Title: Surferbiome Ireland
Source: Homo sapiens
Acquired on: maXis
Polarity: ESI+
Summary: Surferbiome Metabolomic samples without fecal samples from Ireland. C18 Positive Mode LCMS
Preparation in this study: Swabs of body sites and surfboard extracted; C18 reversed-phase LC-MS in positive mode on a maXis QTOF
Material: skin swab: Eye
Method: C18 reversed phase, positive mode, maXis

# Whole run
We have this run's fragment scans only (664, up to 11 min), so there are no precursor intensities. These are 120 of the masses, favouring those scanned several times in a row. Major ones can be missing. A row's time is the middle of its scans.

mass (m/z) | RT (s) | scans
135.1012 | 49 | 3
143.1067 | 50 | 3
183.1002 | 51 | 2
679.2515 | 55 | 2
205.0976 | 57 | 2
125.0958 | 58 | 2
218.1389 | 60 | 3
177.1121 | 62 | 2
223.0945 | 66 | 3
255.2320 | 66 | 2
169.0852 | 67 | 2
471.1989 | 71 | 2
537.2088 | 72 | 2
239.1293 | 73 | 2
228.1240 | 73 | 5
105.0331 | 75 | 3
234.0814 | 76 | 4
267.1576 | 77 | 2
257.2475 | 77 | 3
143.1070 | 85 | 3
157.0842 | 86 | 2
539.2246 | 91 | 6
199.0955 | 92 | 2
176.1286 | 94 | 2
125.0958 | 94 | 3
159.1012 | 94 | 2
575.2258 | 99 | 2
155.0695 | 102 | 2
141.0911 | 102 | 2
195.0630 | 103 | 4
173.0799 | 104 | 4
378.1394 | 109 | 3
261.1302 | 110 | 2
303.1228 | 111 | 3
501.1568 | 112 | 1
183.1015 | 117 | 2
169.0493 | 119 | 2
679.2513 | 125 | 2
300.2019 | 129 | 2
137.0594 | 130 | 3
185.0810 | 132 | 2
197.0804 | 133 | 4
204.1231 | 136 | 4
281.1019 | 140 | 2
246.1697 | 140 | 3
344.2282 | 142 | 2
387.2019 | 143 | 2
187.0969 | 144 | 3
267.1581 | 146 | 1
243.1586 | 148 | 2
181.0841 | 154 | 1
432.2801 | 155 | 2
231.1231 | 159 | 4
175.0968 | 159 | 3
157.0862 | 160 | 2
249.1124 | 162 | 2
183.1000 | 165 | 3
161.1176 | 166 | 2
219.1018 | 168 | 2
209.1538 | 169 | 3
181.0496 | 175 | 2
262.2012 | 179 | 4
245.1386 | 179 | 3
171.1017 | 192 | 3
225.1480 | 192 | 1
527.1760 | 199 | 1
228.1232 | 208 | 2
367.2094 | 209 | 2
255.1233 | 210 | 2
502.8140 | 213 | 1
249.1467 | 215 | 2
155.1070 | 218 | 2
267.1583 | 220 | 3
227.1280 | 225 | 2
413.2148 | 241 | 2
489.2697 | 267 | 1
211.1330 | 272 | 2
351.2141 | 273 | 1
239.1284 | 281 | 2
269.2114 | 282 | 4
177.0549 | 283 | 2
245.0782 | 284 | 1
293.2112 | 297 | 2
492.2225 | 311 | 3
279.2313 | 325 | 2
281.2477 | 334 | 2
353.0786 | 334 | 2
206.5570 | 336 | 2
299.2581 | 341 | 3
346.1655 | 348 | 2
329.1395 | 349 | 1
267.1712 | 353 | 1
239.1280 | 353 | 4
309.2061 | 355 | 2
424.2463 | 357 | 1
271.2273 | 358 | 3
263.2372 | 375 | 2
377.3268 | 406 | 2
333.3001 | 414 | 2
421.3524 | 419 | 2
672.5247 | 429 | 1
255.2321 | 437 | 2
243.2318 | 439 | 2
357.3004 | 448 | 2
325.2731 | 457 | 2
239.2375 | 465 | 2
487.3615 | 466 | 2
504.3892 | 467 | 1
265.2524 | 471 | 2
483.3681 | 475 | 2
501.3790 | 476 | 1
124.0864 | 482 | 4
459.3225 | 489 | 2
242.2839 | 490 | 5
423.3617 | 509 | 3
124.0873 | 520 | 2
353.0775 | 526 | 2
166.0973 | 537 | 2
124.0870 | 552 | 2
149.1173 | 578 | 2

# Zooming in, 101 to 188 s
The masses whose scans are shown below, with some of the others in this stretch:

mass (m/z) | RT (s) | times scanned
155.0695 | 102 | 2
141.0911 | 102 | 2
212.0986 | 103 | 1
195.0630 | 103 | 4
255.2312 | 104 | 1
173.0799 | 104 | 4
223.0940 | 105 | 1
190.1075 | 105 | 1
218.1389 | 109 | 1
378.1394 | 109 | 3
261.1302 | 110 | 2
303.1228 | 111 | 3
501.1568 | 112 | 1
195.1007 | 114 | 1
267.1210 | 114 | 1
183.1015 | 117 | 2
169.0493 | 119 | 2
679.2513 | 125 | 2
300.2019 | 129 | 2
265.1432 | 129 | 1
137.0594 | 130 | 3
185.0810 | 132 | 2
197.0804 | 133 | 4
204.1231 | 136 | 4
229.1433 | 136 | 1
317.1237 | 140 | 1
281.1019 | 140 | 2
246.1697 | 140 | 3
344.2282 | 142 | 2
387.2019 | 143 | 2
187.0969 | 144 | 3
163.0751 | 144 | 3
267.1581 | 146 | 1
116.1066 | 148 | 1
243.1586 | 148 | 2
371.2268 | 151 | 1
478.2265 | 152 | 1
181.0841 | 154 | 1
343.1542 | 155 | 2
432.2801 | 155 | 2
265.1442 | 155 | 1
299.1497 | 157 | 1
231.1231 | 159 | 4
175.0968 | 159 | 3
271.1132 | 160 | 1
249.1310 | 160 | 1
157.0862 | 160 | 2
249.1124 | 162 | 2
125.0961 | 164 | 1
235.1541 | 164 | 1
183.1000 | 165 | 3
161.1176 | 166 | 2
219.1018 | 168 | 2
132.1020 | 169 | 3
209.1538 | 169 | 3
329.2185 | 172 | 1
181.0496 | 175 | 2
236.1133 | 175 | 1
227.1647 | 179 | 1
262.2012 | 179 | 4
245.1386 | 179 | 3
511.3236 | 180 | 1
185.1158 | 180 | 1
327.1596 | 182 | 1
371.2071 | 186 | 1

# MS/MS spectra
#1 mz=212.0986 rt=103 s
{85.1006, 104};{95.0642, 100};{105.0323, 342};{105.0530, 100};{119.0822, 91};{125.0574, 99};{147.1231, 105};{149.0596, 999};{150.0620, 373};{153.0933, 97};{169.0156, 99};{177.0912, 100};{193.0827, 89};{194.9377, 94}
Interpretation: Formula: undetermined. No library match.

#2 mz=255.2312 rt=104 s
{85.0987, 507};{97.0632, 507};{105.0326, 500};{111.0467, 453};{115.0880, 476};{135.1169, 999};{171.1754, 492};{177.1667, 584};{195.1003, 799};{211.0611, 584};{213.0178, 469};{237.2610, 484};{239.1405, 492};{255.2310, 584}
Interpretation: Ion formula probably C16H31O2+. This scan alone may not settle the call. Much of the strong signal is not assigned to this ion.

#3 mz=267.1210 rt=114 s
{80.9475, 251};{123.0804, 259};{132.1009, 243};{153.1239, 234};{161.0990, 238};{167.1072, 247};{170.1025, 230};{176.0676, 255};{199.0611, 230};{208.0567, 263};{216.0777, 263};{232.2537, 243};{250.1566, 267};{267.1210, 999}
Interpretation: Ion formula probably C12H20NaO5+. The call may need more than this one scan. Much of the strong signal is not assigned to this ion.

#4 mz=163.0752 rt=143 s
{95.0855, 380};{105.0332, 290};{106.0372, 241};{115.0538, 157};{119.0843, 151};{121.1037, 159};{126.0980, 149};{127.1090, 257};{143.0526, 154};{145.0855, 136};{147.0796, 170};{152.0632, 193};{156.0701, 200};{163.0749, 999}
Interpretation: Ion C10H11O2+, likely [M+H]+ of C10H10O2; structure open.

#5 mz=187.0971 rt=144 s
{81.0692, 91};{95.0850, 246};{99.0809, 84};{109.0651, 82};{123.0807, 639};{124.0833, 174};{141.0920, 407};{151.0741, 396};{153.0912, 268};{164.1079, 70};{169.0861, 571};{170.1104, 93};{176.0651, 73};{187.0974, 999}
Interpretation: Ion C9H15O4+, likely [M+H]+ of C9H14O4; structure open.
Peak formulas, by exact mass: 187.0974 = C9H15O4+ precursor; 169.0861 = C9H13O3+ (H2O lost); 141.0920 = C8H13O2+ (CH2O2 lost); 123.0807 = C8H11O+ (CH2O2 + H2O lost); 109.0651 = C7H9O+ (C2H6O3 lost); 99.0809 = C6H11O+ (C3H4O3 lost); 95.0850 = C7H11+ (C2H4O4 lost); 81.0692 = C6H9+ (C3H6O4 lost)

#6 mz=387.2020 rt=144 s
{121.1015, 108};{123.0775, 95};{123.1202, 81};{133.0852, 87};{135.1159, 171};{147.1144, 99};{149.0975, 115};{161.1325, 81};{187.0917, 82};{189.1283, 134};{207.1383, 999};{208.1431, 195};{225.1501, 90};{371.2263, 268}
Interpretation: Ion C19H31O8+, likely [M+H]+ of C19H30O8; structure open.
Peak formulas, by exact mass: 207.1383 = C13H19O2+ (C6H12O6 lost); 189.1283 = C13H17O+ (C6H14O7 lost); 161.1325 = C12H17+; 135.1159 = C10H15+; 133.0852 = C6H13O3+; 121.1015 = C9H13+
Chance of each structure: CC(=O)C=CC12OC1(C)CC(OC1OC(CO)C(O)C(O)C1O)CC2(C)C as [M+H]+ 0.05; Macarangioside D, CC(C=CC1C(CO)=CC(=O)CC1(C)C)OC1OC(CO)C(O)C(O)C1O as [M+H]+ 0.03; CC(CCC1(O)C(CO)=CC(=O)CC1(C)C)OC1OC(CO)C(O)C(O)C1O as [M+H-H2O]+ (in silico) 0.03; not listed 0.89

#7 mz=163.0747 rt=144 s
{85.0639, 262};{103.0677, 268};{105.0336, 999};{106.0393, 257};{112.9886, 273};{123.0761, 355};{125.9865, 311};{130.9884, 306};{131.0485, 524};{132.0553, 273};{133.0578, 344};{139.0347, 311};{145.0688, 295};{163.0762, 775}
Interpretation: Composition C10H11O2+; not identified further. This scan alone may not settle the call.

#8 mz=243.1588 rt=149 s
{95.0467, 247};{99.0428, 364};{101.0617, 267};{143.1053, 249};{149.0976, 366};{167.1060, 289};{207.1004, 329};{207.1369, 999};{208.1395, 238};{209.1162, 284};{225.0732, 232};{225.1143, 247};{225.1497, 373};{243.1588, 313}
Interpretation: Ion formula probably C13H23O4+.

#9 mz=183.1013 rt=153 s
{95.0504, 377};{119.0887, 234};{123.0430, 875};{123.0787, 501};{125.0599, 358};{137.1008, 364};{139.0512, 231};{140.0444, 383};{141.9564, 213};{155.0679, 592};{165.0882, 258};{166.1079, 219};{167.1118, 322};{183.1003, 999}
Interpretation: Ion formula probably C10H15O3+. Much of the strong signal is not assigned to this ion.

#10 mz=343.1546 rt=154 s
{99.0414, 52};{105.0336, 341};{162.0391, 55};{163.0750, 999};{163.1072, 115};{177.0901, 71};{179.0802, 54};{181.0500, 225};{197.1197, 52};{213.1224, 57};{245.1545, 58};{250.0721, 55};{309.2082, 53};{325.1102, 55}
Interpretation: Tentatively Di(propylene glycol) dibenzoate, CC(COCC(C)OC(=O)c1ccccc1)OC(=O)c1ccccc1 (C20H22O5, [M+H]+).
Peak formulas, by exact mass: 245.1545 = C16H21O2+ (C4H2O3 lost); 181.0500 = C9H9O4+ (C11H14O lost); 177.0901 = C11H13O2+ (C9H10O3 lost); 163.0750 = C10H11O2+ (C10H12O3 lost); 105.0336 = C7H5O+
Chance of each structure for C20H22O5 [M+H]+: Di(propylene glycol) dibenzoate, CC(COCC(C)OC(=O)c1ccccc1)OC(=O)c1ccccc1 0.54; 3-(3-benzoyloxypropoxy)propyl benzoate, O=C(OCCCOCCCOC(=O)c1ccccc1)c1ccccc1 0.07; 2-(2-benzoyloxypropoxy)propyl benzoate, CC(COC(=O)c1ccccc1)OCC(C)OC(=O)c1ccccc1 0.06; not listed 0.33

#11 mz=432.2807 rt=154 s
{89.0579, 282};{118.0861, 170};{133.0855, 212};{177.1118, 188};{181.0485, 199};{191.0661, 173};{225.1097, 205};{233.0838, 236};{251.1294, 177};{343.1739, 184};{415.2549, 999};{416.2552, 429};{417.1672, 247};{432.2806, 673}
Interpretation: Ion formula probably C18H42NO10+. This scan alone may not settle the call.

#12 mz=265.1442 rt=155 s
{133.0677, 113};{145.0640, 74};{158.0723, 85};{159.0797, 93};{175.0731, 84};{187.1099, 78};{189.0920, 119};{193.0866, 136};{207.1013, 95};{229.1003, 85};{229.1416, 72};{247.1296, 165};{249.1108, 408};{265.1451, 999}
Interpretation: Ion C15H21O4+, likely [M+H]+ of C15H20O4; structure open.

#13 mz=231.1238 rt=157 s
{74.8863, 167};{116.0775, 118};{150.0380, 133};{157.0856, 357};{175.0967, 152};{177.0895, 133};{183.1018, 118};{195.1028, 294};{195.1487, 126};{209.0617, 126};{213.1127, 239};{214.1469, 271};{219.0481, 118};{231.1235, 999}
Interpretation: Ion formula probably C11H19O5+.

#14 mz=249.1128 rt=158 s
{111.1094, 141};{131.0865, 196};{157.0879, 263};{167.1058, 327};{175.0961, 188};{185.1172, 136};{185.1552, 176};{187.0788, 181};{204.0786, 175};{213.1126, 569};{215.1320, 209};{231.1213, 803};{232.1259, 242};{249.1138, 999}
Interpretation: Composition C14H17O4+; not identified further. This scan alone may not settle the call. Much of the strong signal is not assigned to this ion.

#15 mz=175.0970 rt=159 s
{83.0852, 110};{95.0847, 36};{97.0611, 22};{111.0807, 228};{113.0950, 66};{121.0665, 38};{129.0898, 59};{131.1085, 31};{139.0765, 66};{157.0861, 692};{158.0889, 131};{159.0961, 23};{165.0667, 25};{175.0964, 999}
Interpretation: Ion C8H15O4+, likely [M+H]+ of C8H14O4; structure open. This scan alone may not settle the call.
Peak formulas, by exact mass: 175.0964 = C8H15O4+ precursor; 157.0861 = C8H13O3+ (H2O lost); 111.0807 = C7H11O+ (CH2O2 + H2O lost); 95.0847 = C7H11+ (CH4O4 lost); 83.0852 = C6H11+ (C2H4O4 lost)
Chance of each structure for C8H14O4 [M+H]+: Suberic acid, O=C(O)CCCCCCC(=O)O 0.14; not listed 0.86

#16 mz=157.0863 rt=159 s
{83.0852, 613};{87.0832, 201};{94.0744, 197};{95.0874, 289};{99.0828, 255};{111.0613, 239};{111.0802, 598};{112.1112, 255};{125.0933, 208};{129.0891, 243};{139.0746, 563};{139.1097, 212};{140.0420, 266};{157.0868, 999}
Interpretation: Mass differences fit H2O to 139.0746, CH2O2 to 111.0802, C2H2O3 to 83.0852. Small ions: 83.0852 C6H11+. Formula: undetermined. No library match.

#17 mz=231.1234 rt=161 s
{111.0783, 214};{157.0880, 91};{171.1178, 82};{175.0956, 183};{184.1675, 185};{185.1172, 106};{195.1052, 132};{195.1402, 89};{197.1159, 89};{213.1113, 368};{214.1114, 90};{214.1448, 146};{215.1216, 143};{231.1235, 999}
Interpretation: Ion formula probably C11H19O5+.

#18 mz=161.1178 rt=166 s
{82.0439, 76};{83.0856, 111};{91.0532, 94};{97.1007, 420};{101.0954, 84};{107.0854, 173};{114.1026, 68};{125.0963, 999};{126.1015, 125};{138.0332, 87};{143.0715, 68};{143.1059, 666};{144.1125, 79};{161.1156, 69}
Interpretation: Ion C8H17O3+, likely [M+H]+ of C8H16O3; structure open.
Peak formulas, by exact mass: 161.1156 = C8H17O3+ precursor; 143.1059 = C8H15O2+ (H2O lost); 125.0963 = C8H13O+ (2 H2O lost); 107.0854 = C8H11+ (3 H2O lost); 101.0954 = C6H13O+ (C2H4O2 lost); 97.1007 = C7H13+ (CH2O2 + H2O lost); 91.0532 = C7H7+; 83.0856 = C6H11+ (C2H6O3 lost)
Chance of each structure for C8H16O3 [M+H]+: 3-Hydroxyoctanoic acid, CCCCCC(O)CC(=O)O 0.26; 8-Hydroxyoctanoic acid, O=C(O)CCCCCCCO 0.18; 7-Hydroxyoctanoic acid, CC(O)CCCCCC(=O)O 0.10; not listed 0.46

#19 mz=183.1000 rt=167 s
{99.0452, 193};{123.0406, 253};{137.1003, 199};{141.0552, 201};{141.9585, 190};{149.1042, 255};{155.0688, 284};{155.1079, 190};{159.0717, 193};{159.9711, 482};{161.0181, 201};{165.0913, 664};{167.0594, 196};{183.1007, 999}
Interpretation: Comes out with scan 18, and the two masses fit one molecule, C8H16O3, as [M+H]+ there and [M+Na]+ here. Without that clue: Mass differences fit C2H4 to 155.0688. Formula: undetermined. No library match.

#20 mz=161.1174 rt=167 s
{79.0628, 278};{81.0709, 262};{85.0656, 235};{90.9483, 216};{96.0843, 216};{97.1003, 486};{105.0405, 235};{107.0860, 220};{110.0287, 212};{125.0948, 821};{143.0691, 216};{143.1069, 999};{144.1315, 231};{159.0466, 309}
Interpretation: Ion C8H17O3+, likely [M+H]+ of C8H16O3; structure open.

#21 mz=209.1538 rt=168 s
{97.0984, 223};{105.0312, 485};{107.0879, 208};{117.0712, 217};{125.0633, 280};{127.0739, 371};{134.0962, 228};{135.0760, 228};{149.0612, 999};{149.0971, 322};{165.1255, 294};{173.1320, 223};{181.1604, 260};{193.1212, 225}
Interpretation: Ion formula probably C13H21O2+. Much of the strong signal is not assigned to this ion.

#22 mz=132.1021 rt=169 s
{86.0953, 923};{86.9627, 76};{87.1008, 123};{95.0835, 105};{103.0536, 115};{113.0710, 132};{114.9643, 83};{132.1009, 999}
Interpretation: Composition C6H14NO2+; not identified further. This scan alone may not settle the call.

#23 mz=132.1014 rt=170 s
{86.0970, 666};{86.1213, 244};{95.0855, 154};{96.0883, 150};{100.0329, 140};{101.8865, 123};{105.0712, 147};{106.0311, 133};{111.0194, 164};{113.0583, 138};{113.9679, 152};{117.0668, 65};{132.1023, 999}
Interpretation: Composition C6H14NO2+; not identified further. This scan alone may not settle the call.

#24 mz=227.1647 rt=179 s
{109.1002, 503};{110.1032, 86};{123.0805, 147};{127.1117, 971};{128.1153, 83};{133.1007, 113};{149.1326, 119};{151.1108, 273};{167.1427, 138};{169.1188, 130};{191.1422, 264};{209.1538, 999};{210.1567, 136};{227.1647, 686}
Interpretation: Composition C13H23O3+; not identified further.
Peak formulas, by exact mass: 227.1647 = C13H23O3+ precursor; 209.1538 = C13H21O2+ (H2O lost); 191.1422 = C13H19O+ (2 H2O lost); 167.1427 = C11H19O+ (C2H4O2 lost); 151.1108 = C10H15O+ (C3H8O2 lost); 149.1326 = C11H17+ (C2H6O3 lost); 133.1007 = C10H13+; 127.1117 = C8H15O+ (C5H8O2 lost); 123.0805 = C8H11O+ (C5H12O2 lost); 109.1002 = C8H13+ (C5H10O3 lost)

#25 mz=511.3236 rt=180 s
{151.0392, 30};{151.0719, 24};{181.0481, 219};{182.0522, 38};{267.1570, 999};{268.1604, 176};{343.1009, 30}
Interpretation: Composition C26H48NaO8+; not identified further.
Peak formulas, by exact mass: 267.1570 = C13H24NaO4+; 181.0481 = C7H10NaO4+

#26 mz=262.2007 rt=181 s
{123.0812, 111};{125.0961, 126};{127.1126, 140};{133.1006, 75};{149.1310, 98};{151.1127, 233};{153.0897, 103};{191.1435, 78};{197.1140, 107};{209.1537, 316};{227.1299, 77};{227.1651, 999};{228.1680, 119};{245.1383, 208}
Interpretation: Ion C13H28NO4+, likely [M+NH4]+ of C13H24O4; structure open.
Peak formulas, by exact mass: 227.1651 = C13H23O3+ (H2O + NH3 lost); 209.1537 = C13H21O2+ (2 H2O + NH3 lost); 191.1435 = C13H19O+; 151.1127 = C10H15O+; 133.1006 = C10H13+; 127.1126 = C8H15O+ (C5H13NO3 lost); 125.0961 = C8H13O+; 123.0812 = C8H11O+

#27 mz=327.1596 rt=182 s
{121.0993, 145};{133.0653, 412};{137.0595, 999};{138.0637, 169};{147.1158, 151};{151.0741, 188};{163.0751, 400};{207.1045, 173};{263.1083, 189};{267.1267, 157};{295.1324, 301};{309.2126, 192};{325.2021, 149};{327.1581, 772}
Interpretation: Composition C20H23O4+; not identified further.
Peak formulas, by exact mass: 327.1581 = C20H23O4+ precursor; 295.1324 = C19H19O3+ (CH4O lost); 263.1083 = C18H15O2+; 163.0751 = C10H11O2+ (C10H12O2 lost); 147.1158 = C11H15+ (C9H8O4 lost); 137.0595 = C8H9O2+ (C12H14O2 lost); 133.0653 = C9H9O+ (C11H14O3 lost)

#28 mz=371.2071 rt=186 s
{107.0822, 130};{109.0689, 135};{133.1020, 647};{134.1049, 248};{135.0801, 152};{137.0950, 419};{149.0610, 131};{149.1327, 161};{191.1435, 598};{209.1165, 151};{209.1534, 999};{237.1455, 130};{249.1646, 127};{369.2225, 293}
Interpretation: Composition C19H31O7+; not identified further.
Peak formulas, by exact mass: 209.1534 = C13H21O2+ (C6H10O5 lost); 209.1165 = C12H17O3+ (C7H14O4 lost); 191.1435 = C13H19O+ (C6H12O6 lost); 149.1327 = C11H17+; 135.0801 = C9H11O+; 133.1020 = C10H13+

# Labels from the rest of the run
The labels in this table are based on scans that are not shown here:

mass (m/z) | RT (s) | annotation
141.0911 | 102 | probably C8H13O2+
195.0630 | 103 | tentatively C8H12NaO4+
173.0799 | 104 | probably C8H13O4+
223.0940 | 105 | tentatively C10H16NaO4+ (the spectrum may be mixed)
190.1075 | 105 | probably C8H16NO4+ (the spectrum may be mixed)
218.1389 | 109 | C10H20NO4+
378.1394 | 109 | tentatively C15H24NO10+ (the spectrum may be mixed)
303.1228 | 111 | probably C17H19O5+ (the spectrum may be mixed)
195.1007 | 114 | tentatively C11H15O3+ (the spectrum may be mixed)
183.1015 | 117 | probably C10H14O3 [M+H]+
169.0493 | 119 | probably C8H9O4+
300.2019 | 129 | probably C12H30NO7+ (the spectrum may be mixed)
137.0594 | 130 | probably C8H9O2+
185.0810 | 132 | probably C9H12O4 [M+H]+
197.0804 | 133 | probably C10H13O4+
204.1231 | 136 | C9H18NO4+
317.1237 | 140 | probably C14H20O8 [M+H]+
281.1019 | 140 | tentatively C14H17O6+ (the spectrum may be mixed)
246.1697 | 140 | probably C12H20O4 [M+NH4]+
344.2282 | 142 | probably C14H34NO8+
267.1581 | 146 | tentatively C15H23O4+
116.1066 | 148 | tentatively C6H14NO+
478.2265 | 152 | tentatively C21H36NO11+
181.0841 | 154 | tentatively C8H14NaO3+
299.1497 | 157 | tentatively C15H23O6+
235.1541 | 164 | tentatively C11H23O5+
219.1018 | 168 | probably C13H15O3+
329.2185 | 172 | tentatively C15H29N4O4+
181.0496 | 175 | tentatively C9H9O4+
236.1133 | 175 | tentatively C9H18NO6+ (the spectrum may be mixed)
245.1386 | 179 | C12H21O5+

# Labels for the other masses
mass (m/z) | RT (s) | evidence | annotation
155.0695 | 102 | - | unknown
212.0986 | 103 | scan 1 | unknown
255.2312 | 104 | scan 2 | tentatively C16H31O2+ (the spectrum may be mixed)
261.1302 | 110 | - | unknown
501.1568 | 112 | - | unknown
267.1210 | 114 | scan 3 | tentatively C12H20NaO5+ (the spectrum may be mixed)
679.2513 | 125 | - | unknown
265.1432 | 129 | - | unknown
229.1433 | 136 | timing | probably [M+H]+ of the molecule that gives 246.1697 (C12H20O4)
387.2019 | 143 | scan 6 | probably C19H30O8 [M+H]+
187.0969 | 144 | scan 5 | probably C9H14O4 [M+H]+
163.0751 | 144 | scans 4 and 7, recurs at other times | probably C10H10O2 [M+H]+ (perhaps background, or a peak's tail)
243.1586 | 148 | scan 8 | tentatively C13H23O4+
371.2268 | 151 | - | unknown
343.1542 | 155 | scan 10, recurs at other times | tentatively Di(propylene glycol) dibenzoate, C20H22O5 [M+H]+, usually a lab contaminant (perhaps background, or a peak's tail)
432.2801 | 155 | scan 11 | tentatively C18H42NO10+
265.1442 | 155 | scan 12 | probably C15H20O4 [M+H]+
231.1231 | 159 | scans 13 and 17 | tentatively C11H19O5+
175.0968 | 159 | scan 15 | probably C8H14O4 [M+H]+
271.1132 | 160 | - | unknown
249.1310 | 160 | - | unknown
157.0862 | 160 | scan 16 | unknown
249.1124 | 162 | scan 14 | probably C14H17O4+ (the spectrum may be mixed)
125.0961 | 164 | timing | probably [M+H-2H2O]+ of the molecule that gives 161.1176 (C8H16O3)
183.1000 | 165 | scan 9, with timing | tentatively C10H15O3+ (the spectrum may be mixed), though it may just be [M+Na]+ of the molecule that gives 161.1176 (C8H16O3)
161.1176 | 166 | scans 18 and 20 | probably C8H16O3 [M+H]+
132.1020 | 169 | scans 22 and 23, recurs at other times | probably C6H14NO2+ (perhaps background, or a peak's tail)
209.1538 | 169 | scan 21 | tentatively C13H21O2+ (the spectrum may be mixed)
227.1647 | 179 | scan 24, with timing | probably [M+H-H2O]+ of the molecule that gives 262.2012 (C13H24O4)
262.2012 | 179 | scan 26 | probably C13H24O4 [M+NH4]+
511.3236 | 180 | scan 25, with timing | probably [2M+Na]+ of the molecule that gives 262.2012 (C13H24O4)
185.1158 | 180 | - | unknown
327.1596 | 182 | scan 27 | C20H23O4+
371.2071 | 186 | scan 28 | C19H31O7+

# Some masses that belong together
- At 140 s, 2 masses probably come from one molecule, C12H20O4: 246.1697 [M+NH4]+ and 229.1433 [M+H]+.
- At 166 s, 2 masses probably come from one molecule, C8H16O3: 161.1176 [M+H]+ and 125.0961 [M+H-2H2O]+.
- At 179 s, 3 masses probably come from one molecule, C13H24O4: 262.2012 [M+NH4]+, 227.1647 [M+H-H2O]+ and 511.3236 [2M+Na]+.